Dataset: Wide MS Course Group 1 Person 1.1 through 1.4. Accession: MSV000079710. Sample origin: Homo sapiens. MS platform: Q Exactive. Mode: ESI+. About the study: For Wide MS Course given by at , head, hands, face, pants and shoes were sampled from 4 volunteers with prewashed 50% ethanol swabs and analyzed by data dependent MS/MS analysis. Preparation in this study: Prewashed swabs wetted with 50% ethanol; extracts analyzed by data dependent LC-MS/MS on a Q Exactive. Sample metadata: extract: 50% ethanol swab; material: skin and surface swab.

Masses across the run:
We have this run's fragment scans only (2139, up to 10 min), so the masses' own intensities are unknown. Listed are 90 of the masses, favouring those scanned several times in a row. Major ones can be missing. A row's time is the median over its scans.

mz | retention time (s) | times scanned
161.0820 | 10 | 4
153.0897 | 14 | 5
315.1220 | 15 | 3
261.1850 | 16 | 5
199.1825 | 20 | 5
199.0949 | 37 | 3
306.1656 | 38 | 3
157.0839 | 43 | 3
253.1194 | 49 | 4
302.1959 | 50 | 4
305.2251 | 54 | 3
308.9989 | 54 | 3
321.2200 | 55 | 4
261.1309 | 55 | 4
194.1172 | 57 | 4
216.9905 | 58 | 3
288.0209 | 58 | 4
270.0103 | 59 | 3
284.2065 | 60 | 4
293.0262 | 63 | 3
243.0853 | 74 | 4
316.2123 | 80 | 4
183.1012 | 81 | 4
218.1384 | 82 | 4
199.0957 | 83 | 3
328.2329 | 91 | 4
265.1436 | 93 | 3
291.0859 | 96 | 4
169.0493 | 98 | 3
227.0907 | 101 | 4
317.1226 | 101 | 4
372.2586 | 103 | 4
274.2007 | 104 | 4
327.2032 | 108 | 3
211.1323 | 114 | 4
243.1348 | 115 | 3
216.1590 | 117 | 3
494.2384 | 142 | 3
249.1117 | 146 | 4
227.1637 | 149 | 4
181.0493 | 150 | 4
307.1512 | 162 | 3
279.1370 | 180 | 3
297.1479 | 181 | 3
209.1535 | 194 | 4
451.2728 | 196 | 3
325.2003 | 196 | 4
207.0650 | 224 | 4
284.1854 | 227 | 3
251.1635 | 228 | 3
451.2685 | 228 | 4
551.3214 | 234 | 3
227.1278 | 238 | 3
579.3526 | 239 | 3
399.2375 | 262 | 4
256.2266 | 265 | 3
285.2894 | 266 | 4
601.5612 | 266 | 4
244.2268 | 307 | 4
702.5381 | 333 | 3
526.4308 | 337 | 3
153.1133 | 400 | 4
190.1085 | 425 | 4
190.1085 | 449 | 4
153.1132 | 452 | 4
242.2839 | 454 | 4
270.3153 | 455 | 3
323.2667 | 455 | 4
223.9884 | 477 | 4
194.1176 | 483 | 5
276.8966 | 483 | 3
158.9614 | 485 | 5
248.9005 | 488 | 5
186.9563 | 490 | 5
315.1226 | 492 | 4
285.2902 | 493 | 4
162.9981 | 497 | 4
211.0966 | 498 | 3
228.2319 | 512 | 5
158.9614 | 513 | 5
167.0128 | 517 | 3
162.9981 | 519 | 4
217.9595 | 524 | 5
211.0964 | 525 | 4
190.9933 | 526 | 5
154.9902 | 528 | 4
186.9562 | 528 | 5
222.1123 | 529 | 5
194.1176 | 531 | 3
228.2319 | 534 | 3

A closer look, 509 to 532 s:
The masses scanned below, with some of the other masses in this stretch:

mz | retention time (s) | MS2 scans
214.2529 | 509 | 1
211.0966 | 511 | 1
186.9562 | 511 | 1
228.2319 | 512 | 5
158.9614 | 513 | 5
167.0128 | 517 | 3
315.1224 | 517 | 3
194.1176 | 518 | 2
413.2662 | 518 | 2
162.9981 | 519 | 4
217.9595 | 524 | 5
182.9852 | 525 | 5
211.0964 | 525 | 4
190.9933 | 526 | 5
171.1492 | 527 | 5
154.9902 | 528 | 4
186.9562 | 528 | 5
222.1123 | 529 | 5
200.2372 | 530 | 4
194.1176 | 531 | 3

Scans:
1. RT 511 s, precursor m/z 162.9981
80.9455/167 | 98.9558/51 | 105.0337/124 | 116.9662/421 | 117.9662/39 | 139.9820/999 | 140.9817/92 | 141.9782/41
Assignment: Reads as inorganic or metal-containing ion. (p = 0.80)

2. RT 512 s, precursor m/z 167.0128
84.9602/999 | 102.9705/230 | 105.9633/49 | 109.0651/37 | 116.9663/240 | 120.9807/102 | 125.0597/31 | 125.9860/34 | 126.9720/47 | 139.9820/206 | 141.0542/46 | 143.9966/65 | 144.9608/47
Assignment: Reads as inorganic or metal-containing ion. (p = 0.80)

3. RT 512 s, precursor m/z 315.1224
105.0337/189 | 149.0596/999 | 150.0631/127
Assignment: Likely Diethylene glycol dibenzoate, O=C(OCCOCCOC(=O)c1ccccc1)c1ccccc1 or a close isomer (C18H18O5, [M+H]+). (p = 0.89).
Candidates for C18H18O5 [M+H]+, with the chance of each:
  Diethylene glycol dibenzoate, O=C(OCCOCCOC(=O)c1ccccc1)c1ccccc1 (42%)
  not listed (58%)
Assigned peaks:
  149.0596 C9H9O2+
  105.0337 C7H5O+

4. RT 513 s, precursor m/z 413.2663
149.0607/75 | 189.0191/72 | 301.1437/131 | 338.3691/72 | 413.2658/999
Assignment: Ion formula probably C24H38NaO4+.

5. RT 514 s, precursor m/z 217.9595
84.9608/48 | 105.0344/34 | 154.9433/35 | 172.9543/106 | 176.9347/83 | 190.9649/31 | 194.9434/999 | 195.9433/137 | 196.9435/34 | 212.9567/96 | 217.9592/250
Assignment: Reads as inorganic or metal-containing ion. (p = 0.80)

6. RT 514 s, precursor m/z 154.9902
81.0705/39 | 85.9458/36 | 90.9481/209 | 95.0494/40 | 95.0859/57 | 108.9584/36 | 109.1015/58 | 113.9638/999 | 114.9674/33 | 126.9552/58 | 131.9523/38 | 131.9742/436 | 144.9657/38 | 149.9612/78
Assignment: Reads as inorganic or metal-containing ion. (p = 0.80)

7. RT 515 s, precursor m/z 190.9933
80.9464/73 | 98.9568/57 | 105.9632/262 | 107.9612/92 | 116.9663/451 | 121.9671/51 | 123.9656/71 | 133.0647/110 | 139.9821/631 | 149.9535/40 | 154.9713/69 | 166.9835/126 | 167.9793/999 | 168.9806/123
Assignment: Reads as inorganic or metal-containing ion. (p = 0.80)

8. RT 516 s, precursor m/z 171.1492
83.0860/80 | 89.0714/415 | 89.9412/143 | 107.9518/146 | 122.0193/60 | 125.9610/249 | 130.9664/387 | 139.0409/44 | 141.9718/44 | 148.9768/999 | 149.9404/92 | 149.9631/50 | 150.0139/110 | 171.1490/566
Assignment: Ion formula probably C9H19N2O+. The call may need more than this one scan. Much of the strong signal is not assigned to this ion.

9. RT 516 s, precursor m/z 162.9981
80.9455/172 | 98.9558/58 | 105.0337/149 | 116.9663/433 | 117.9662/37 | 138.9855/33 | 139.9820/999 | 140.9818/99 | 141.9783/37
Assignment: Reads as inorganic or metal-containing ion. (p = 0.80)

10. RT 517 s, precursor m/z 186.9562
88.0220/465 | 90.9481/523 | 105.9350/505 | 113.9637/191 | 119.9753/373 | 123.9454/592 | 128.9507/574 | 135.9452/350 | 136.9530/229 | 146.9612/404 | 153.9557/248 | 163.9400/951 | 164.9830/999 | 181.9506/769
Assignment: Reads as inorganic or metal-containing ion. (p = 0.80)

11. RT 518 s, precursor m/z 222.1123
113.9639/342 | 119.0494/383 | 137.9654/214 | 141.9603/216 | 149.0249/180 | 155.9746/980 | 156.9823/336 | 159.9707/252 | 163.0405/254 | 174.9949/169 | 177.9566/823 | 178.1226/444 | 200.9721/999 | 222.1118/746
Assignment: Ion formula C12H16NO3+; adduct and structure open. This scan alone may not settle the call. Much of the strong signal is not assigned to this ion.

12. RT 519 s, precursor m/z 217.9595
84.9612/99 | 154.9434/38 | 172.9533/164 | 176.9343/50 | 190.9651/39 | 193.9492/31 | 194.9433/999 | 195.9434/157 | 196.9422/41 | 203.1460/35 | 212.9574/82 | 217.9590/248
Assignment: Reads as inorganic or metal-containing ion. (p = 0.80)

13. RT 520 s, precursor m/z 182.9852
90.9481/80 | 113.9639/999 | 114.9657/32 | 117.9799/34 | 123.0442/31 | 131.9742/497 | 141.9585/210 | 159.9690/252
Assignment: Reads as inorganic or metal-containing ion. (p = 0.80)

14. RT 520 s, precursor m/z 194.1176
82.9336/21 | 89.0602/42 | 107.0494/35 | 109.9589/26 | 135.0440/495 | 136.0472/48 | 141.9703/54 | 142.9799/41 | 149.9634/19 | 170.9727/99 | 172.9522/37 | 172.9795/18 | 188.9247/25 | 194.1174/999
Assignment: Ion formula probably C11H16NO2+. This scan alone may not settle the call. (p = 0.89).
Assigned peaks:
  194.1174 C11H16NO2+ precursor
  135.0440 C8H7O2+
  107.0494 C7H7O+

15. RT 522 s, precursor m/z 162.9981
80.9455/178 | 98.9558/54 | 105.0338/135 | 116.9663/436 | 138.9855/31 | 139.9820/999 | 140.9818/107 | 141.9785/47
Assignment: Reads as inorganic or metal-containing ion. (p = 0.80)

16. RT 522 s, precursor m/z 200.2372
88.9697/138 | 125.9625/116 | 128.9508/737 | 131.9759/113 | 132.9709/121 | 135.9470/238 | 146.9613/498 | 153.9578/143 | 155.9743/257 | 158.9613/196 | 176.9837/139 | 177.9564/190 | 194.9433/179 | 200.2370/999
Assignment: Reads as inorganic or metal-containing ion. (p = 0.80)

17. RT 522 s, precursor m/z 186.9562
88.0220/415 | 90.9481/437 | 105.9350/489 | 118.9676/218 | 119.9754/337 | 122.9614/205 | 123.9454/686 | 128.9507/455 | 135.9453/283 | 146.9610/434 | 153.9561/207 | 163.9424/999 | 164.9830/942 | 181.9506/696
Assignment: Reads as inorganic or metal-containing ion. (p = 0.80)

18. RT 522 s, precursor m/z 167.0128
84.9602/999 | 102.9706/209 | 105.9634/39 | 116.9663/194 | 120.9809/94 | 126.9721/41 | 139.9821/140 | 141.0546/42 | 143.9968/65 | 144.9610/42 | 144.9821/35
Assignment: Reads as inorganic or metal-containing ion. (p = 0.80)

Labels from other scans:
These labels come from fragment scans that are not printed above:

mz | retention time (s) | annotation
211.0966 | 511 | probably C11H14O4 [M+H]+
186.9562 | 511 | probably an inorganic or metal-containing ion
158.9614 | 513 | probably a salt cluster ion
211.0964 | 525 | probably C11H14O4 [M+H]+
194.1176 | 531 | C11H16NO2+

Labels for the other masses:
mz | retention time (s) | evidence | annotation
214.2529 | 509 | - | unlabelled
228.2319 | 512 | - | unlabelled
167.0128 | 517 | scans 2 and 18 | probably an inorganic or metal-containing ion
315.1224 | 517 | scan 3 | likely Diethylene glycol dibenzoate or an isomer, C18H18O5 [M+H]+, usually a lab contaminant
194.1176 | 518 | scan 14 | tentatively C11H16NO2+
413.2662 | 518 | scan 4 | tentatively C24H38NaO4+
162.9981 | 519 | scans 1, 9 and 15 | probably an inorganic or metal-containing ion
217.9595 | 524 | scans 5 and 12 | probably an inorganic or metal-containing ion
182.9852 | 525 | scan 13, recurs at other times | probably an inorganic or metal-containing ion (perhaps background, or a peak's tail)
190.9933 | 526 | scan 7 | probably an inorganic or metal-containing ion
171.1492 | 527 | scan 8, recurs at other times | tentatively C9H19N2O+ (the spectrum may be mixed) (perhaps background, or a peak's tail)
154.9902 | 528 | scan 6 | probably an inorganic or metal-containing ion
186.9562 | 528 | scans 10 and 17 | probably an inorganic or metal-containing ion
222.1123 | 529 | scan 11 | probably C12H16NO3+ (the spectrum may be mixed)
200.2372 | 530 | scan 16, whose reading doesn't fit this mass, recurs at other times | unlabelled (perhaps background, or a peak's tail)